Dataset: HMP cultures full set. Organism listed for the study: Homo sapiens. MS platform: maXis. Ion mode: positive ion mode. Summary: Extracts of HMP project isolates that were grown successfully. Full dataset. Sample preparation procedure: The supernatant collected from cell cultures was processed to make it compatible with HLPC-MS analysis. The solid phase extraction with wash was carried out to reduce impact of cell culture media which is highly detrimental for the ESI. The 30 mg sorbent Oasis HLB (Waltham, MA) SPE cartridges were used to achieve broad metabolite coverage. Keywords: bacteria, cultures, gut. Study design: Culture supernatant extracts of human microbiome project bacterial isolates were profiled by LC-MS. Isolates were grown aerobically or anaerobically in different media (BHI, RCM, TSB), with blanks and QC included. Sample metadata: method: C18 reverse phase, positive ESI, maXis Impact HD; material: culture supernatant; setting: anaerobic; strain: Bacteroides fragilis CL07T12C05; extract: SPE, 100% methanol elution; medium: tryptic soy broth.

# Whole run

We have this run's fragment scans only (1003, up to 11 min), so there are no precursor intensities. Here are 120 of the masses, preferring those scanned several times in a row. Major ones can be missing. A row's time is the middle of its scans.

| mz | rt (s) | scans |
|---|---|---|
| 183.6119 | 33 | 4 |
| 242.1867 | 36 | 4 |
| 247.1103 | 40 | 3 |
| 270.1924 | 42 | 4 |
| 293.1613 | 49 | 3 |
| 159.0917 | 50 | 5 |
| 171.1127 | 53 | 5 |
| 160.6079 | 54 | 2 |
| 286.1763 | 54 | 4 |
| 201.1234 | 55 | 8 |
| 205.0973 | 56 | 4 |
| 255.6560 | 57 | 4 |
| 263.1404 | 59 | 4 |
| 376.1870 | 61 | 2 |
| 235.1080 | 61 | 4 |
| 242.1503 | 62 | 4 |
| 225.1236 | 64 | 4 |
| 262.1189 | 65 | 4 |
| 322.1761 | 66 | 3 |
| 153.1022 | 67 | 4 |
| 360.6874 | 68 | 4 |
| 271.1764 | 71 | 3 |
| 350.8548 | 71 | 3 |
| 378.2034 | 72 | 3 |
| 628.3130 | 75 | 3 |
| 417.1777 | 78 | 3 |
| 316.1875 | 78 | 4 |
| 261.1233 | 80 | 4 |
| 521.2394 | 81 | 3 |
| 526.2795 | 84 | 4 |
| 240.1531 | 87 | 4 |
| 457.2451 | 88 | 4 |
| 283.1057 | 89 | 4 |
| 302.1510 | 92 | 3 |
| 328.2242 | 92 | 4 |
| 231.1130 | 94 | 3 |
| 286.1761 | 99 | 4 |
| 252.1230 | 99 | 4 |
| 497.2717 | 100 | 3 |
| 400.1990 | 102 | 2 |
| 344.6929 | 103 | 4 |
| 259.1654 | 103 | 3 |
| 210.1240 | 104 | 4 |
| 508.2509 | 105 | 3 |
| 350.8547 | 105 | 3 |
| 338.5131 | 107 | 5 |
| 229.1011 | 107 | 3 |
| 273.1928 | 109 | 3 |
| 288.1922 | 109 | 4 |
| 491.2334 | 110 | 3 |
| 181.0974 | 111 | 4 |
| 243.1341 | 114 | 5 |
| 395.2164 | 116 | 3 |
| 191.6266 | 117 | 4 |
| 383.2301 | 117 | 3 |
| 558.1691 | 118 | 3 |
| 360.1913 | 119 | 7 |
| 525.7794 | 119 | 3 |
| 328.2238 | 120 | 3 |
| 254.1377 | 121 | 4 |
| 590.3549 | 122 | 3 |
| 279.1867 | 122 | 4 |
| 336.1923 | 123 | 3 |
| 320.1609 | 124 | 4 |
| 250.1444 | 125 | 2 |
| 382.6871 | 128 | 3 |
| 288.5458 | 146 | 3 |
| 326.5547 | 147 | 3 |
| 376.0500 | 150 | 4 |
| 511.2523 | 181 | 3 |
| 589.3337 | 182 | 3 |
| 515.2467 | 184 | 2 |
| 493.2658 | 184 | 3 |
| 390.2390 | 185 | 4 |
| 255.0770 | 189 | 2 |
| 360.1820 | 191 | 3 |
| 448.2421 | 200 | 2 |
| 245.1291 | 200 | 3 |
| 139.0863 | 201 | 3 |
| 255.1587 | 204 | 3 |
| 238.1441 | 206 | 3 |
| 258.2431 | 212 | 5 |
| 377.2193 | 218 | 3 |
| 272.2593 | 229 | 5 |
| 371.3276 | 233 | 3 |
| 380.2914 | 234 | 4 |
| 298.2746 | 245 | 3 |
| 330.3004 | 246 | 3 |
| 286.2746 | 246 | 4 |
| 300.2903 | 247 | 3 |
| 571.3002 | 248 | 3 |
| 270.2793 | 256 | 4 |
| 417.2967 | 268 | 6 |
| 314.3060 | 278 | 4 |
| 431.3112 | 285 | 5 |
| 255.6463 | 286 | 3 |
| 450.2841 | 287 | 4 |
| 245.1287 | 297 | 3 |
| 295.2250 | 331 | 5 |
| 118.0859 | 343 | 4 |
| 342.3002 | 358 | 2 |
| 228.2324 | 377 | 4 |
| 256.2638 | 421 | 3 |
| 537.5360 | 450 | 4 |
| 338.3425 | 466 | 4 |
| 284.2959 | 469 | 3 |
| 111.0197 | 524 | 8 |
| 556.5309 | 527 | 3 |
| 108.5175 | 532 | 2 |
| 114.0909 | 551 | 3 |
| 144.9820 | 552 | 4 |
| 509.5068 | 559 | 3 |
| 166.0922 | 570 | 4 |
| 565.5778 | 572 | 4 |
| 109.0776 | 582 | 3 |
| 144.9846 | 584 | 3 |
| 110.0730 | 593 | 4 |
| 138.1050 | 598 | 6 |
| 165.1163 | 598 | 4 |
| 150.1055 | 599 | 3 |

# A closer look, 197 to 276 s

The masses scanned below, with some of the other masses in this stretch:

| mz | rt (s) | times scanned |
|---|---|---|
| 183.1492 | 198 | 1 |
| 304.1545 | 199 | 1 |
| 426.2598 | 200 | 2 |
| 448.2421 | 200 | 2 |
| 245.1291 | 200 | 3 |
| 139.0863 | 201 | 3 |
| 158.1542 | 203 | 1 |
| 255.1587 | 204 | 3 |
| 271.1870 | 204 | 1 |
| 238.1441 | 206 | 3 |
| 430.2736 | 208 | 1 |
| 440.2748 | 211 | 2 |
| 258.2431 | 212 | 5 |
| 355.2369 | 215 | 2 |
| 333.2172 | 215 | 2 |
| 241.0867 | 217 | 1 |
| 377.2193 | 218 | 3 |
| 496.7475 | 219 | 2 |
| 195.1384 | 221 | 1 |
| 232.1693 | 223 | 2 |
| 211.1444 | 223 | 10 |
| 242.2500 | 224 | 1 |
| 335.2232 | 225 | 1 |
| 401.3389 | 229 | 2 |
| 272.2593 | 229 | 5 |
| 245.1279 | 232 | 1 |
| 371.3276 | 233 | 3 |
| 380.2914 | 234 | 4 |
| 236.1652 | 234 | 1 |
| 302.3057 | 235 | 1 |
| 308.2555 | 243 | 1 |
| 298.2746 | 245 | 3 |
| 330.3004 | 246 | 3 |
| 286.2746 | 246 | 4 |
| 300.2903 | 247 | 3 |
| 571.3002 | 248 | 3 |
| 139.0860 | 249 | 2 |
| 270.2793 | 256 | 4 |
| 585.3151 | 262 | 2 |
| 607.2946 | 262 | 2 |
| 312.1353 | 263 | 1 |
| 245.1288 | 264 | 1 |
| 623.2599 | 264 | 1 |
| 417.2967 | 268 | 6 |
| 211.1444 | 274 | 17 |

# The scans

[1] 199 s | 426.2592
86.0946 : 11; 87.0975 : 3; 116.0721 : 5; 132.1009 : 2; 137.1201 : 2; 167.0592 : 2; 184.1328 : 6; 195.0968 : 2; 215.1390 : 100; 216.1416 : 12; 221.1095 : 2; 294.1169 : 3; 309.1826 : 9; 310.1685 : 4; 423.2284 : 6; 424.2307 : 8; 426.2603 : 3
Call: Ion C21H36N3O6+, likely [M+H]+ of C21H35N3O6; structure open.
Peak formulas, by exact mass:
- 184.1328: C10H18NO2+
- 215.1390: C10H19N2O3+
- 426.2603: precursor

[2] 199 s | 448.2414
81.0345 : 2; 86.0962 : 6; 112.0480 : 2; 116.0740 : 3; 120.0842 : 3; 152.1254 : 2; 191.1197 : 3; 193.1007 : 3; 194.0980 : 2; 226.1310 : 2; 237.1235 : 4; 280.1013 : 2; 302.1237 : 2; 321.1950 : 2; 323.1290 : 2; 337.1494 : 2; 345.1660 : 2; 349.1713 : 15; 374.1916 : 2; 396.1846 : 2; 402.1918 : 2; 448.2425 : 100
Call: Comes out with scan 1, and together they fit one molecule, C21H35N3O6, as [M+H]+ there and [M+Na]+ here. The ion is then C21H35N3NaO6+.
Peak formulas, by exact mass:
- 81.0345: C5H5O+
- 86.0962: C5H12N+
- 193.1007: C15H13+
- 226.1310: C12H17N3Na+
- 280.1013: C11H17N2NaO5+•
- 302.1237: C14H19N2NaO4+•
- 345.1660: C18H26NaO5+
- 349.1713: C16H26N2NaO5+
- 374.1916: C19H29NNaO5+
- 448.2425: precursor

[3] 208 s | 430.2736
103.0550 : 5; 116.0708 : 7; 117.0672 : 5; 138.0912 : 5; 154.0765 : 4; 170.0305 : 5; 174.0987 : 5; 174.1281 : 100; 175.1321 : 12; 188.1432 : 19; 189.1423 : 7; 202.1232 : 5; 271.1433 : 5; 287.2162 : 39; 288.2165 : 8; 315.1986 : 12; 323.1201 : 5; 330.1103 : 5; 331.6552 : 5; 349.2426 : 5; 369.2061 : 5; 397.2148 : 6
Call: Best ion formula, uncertain: C24H36N3O4+. This scan alone may not settle the call.
Peak formulas, by exact mass:
- 103.0550: C8H7+
- 116.0708: C5H10NO2+
- 138.0912: C8H12NO+
- 174.1281: C12H16N+
- 188.1432: C13H18N+
- 202.1232: C13H16NO+
- 271.1433: C16H19N2O2+
- 288.2165: C15H30NO4+
- 315.1986: C23H25N+•
- 369.2061: C23H29O4+

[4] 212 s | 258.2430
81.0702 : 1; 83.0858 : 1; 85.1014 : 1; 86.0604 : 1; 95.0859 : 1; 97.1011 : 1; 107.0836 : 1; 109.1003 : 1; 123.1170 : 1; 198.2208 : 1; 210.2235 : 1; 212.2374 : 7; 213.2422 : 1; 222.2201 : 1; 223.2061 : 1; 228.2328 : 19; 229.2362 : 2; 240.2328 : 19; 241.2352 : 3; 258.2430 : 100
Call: Ion C15H32NO2+, likely [M+H]+ of C15H31NO2; structure open.
Peak formulas, by exact mass:
- 81.0702: C6H9+
- 83.0858: C6H11+
- 86.0604: C4H8NO+
- 95.0859: C7H11+
- 97.1011: C7H13+
- 109.1003: C8H13+
- 198.2208: C13H28N+
- 212.2374: C14H30N+
- 222.2201: C15H28N+
- 223.2061: C15H27O+
- 228.2328: C14H30NO+
- 240.2328: C15H30NO+
- 258.2430: precursor

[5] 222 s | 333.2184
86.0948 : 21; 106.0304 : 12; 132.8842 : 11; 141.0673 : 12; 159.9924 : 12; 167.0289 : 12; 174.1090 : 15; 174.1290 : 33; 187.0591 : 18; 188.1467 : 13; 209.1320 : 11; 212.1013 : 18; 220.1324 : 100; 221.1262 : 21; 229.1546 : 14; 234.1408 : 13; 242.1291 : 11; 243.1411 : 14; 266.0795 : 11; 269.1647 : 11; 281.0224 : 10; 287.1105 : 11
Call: Best ion formula, uncertain: C19H29N2O3+. This scan alone may not settle the call.

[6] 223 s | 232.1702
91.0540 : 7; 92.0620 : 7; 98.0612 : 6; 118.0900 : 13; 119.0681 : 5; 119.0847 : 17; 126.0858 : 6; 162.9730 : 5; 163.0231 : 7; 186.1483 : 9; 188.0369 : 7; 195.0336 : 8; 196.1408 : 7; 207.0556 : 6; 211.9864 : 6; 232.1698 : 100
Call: Best ion formula, uncertain: C15H22NO+.

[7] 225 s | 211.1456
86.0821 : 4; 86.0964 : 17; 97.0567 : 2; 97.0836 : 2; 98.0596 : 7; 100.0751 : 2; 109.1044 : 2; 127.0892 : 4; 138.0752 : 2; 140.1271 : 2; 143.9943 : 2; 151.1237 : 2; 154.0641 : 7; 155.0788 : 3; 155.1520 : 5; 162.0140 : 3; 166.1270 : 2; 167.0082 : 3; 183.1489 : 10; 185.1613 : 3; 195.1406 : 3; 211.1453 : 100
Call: Composition C11H19N2O2+; not identified further. This scan alone may not settle the call.

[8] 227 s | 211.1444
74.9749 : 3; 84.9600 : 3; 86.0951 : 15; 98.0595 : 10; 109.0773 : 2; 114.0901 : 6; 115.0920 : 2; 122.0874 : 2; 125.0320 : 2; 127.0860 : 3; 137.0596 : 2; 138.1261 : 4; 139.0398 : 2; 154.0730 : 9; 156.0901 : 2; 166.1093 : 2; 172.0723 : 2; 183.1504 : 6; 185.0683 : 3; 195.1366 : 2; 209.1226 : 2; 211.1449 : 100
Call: Tentatively Cyclo(proline-leucine), CC(C)CC1NC(=O)C2CCCN2C1=O or a related isomer (C11H18N2O2, [M+H]+). Class: Carboxylic acids and derivatives.
Peak formulas, by exact mass:
- 86.0951: C5H12N+
- 98.0595: C5H8NO+
- 114.0901: C6H12NO+
- 127.0860: C6H11N2O+
- 137.0596: C8H9O2+
- 154.0730: C7H10N2O2+•
- 166.1093: C9H14N2O+•
- 211.1449: precursor

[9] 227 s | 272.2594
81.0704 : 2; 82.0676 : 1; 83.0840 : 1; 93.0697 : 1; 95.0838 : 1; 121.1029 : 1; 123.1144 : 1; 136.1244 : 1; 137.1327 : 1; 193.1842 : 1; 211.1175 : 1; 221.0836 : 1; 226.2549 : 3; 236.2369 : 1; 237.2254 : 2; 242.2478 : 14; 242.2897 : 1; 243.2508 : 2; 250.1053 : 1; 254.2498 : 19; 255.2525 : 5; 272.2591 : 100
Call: Composition C16H34NO2+; not identified further. This scan alone may not settle the call.

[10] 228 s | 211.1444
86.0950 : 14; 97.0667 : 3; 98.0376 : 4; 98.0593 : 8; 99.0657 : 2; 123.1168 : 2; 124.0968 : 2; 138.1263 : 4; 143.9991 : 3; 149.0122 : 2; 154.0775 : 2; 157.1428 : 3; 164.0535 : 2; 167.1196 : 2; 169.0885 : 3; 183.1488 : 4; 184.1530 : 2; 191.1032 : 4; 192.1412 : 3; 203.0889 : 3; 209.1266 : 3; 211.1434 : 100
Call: Ion C11H19N2O2+, likely [M+H]+ of C11H18N2O2; structure open.

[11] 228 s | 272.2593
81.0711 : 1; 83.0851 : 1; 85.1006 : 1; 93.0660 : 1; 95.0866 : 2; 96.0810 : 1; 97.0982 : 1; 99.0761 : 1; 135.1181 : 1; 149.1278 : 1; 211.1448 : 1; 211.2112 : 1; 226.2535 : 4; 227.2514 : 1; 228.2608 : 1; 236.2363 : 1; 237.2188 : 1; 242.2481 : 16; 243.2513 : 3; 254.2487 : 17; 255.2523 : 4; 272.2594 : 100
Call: Composition C16H34NO2+; not identified further. This scan alone may not settle the call.
Peak formulas, by exact mass:
- 83.0851: C6H11+
- 85.1006: C6H13+
- 96.0810: C6H10N+
- 226.2535: C15H32N+
- 236.2363: C16H30N+
- 242.2481: C15H32NO+
- 254.2487: C16H32NO+
- 272.2594: precursor

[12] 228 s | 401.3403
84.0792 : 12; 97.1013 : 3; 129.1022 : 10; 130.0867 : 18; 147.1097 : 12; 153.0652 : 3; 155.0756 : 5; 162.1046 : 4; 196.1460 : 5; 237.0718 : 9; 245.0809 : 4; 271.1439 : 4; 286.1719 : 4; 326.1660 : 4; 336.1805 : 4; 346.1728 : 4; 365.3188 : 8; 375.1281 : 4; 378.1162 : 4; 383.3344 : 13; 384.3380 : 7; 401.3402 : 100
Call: Losses from the precursor: 2 H2O to 365.3188. Fragments with one fitting formula: 130.0867 C6H12NO2+, 97.1013 C7H13+.

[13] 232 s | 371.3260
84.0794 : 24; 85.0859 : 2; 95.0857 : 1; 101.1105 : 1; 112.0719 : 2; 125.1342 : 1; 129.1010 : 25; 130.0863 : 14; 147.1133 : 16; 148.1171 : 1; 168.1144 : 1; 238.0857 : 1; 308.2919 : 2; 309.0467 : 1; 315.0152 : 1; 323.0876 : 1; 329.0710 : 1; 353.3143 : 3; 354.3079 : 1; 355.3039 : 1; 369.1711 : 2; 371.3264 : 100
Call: [M+H]+ of C21H42N2O3; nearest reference CCCCCCCCCCCCCCC(=O)NC(CCCCN)C(=O)O, or a close isomer. Branching and double-bond position are not determined by this spectrum.
Peak formulas, by exact mass:
- 84.0794: C5H10N+
- 95.0857: C7H11+
- 129.1010: C6H13N2O+
- 130.0863: C6H12NO2+
- 147.1133: C6H15N2O2+
- 308.2919: C20H38NO+
- 353.3143: C21H41N2O2+
- 371.3264: precursor

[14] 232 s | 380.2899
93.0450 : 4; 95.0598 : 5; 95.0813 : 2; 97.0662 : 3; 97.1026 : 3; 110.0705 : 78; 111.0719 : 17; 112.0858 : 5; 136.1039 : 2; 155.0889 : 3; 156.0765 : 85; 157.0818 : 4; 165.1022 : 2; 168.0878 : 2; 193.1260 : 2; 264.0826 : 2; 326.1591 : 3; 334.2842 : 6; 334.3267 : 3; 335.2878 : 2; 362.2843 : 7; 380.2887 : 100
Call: Ion C21H38N3O3+, likely [M+H]+ of C21H37N3O3; structure open.
Peak formulas, by exact mass:
- 93.0450: C5H5N2+
- 95.0598: C5H7N2+
- 110.0705: C5H8N3+
- 112.0858: C5H10N3+
- 156.0765: C6H10N3O2+
- 334.2842: C20H36N3O+
- 380.2887: precursor
Chance of each structure for C21H37N3O3 [M+H]+:
- 3-(1H-imidazol-5-yl)-2-(pentadecanoylamino)propanoic acid, CCCCCCCCCCCCCCC(=O)NC(Cc1cnc[nH]1)C(=O)O (in silico) 9%
- His-C15:0, CCCCCCCCCCCCCCC(=O)NC(Cc1ncc[nH]1)C(=O)O 5%
- something else 86%

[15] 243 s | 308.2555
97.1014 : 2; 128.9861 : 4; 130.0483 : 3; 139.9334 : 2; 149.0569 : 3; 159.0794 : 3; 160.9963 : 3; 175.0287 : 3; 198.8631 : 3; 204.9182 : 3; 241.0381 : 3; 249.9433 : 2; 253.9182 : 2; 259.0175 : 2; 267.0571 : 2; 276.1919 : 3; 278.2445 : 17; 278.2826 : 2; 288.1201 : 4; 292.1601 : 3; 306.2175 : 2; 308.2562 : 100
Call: Composition C17H35NNaO2+; not identified further. Another ion of the same compound would help confirm this.

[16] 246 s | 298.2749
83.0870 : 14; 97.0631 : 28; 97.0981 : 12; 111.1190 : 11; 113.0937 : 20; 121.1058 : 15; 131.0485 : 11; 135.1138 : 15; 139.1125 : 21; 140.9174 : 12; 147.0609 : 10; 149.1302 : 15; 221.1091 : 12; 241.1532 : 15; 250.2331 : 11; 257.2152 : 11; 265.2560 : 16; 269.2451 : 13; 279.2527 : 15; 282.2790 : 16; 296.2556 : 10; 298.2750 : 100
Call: Best ion formula, uncertain: C18H36NO2+. Much of the strong signal is not assigned to this ion.

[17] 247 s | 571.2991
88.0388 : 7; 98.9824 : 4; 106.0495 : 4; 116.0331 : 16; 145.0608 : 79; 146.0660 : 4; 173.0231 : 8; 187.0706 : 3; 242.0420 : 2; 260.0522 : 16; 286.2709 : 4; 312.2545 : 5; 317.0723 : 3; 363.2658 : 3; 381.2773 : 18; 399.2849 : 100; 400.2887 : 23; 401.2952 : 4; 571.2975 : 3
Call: Best ion formula, uncertain: C24H48N2O11P+.
Peak formulas, by exact mass:
- 88.0388: C3H6NO2+
- 106.0495: C3H8NO3+
- 116.0331: C4H6NO3+
- 145.0608: C5H9N2O3+
- 260.0522: C6H15NO8P+
- 312.2545: C18H34NO3+
- 381.2773: C19H42O5P+
- 571.2975: precursor

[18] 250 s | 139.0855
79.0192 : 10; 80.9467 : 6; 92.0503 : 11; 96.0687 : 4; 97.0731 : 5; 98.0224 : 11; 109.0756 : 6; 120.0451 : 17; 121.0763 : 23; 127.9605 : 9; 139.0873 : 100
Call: Best ion formula, uncertain: C7H11N2O+. This scan alone may not settle the call.

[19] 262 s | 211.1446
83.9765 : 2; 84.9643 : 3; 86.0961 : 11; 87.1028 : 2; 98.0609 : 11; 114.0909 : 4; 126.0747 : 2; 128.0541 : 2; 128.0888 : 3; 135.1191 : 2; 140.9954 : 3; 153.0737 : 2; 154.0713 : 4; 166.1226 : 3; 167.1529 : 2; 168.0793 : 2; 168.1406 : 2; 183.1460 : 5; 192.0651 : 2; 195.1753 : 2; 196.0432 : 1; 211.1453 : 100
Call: Ion C11H19N2O2+, likely [M+H]+ of C11H18N2O2; structure open.

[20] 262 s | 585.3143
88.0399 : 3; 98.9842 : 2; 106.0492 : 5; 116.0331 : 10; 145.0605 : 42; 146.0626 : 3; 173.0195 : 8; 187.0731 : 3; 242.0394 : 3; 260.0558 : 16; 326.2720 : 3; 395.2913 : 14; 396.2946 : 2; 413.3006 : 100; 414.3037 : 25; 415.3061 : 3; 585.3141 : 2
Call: Best ion formula, uncertain: C25H50N2O11P+. This scan alone may not settle the call.
Peak formulas, by exact mass:
- 106.0492: C3H8NO3+
- 116.0331: C4H6NO3+
- 145.0605: C5H9N2O3+
- 260.0558: C13H10NO5+
- 585.3141: precursor
Chance of each structure for C25H49N2O11P [M+H]+:
- CC(C)CCCCCCCCCCCC(O)CC(=O)NCC(=O)NC(COP(=O)(O)OCC(O)CO)C(=O)O (in silico) 10%
- something else 90%

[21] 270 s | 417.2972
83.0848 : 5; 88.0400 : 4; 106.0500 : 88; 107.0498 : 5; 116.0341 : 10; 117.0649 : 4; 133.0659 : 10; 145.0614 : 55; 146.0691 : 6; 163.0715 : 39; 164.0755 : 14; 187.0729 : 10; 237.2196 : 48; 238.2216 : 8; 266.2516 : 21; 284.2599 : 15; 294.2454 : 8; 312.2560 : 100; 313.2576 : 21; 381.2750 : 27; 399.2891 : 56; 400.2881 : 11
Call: Ion C21H41N2O6+, likely [M+H]+ of C21H40N2O6; structure open.
Peak formulas, by exact mass:
- 83.0848: C6H11+
- 88.0400: C3H6NO2+
- 106.0500: C3H8NO3+
- 107.0498: C7H7O+
- 116.0341: C4H6NO3+
- 117.0649: C4H9N2O2+
- 145.0614: C5H9N2O3+
- 163.0715: C5H11N2O4+
- 237.2196: C16H29O+
- 284.2599: C17H34NO2+
- 381.2750: C21H37N2O4+
Chance of each structure for C21H40N2O6 [M+H]+:
- CCCCCCCCCCCCCC(O)CC(=O)NCC(=O)NC(CO)C(=O)O (in silico) 20%
- CC(C)CCCCCCCCCCC(O)CC(=O)NCC(=O)NC(CO)C(=O)O (in silico) 4%
- something else 76%

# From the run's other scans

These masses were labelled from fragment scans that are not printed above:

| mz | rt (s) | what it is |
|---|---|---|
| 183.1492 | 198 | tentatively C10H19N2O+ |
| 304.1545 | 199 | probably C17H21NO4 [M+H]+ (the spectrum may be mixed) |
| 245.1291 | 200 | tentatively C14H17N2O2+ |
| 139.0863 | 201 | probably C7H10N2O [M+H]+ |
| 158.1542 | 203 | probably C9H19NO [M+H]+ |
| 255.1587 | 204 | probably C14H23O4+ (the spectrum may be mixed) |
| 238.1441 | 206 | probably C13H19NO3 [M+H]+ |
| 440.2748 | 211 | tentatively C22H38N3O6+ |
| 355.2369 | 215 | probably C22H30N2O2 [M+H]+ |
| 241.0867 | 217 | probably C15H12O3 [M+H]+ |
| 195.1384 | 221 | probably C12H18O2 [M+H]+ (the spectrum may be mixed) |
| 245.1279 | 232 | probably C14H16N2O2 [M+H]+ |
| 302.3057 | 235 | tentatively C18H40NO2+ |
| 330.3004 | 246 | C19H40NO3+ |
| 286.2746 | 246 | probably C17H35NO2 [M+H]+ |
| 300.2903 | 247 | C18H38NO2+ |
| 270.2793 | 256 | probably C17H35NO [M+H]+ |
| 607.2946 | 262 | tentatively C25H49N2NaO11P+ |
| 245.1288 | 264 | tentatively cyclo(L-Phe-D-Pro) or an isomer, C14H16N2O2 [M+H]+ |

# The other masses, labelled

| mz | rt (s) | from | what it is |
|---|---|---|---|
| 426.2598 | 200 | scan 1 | probably C21H35N3O6 [M+H]+ |
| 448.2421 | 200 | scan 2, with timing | probably [M+Na]+ of the molecule that gives 426.2598 (C21H35N3O6) |
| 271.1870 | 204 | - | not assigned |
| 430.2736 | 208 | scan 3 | tentatively C24H36N3O4+ |
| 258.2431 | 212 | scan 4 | probably C15H31NO2 [M+H]+ |
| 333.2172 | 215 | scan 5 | tentatively C19H29N2O3+ |
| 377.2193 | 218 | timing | probably [M+Na]+ of the molecule that gives 355.2369 (C22H30N2O2) |
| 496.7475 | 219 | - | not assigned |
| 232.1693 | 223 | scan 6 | tentatively C15H22NO+ |
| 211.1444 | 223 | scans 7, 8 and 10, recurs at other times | tentatively Cyclo(proline-leucine) or an isomer, C11H18N2O2 [M+H]+ (perhaps background, or a peak's tail) |
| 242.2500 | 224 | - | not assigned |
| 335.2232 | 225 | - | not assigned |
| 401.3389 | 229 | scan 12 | not assigned |
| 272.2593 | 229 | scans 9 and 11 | probably C16H34NO2+ |
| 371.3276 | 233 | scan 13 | tentatively CCCCCCCCCCCCCCC(=O)NC(CCCCN)C(=O)O or an isomer, C21H42N2O3 [M+H]+ |
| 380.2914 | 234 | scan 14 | probably C21H37N3O3 [M+H]+ |
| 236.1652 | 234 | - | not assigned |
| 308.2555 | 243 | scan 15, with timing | probably [M+Na]+ of the molecule that gives 286.2746 (C17H35NO2) |
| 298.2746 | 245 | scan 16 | tentatively C18H36NO2+ (the spectrum may be mixed) |
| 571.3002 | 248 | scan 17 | tentatively C24H48N2O11P+ |
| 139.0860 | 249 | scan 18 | tentatively C7H11N2O+ |
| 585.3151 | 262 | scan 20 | tentatively C25H50N2O11P+ |
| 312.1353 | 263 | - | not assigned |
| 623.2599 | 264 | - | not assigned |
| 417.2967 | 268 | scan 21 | probably C21H40N2O6 [M+H]+ |
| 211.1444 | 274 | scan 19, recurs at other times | probably C11H18N2O2 [M+H]+ (perhaps background, or a peak's tail) |

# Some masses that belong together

- At 200 s, 2 masses probably come from one molecule, C21H35N3O6: 426.2598 [M+H]+ and 448.2421 [M+Na]+.
- At 215 s, 2 masses probably come from one molecule, C22H30N2O2: 355.2369 [M+H]+ and 377.2193 [M+Na]+.
- At 246 s, 2 masses probably come from one molecule, C17H35NO2: 286.2746 [M+H]+ and 308.2555 [M+Na]+.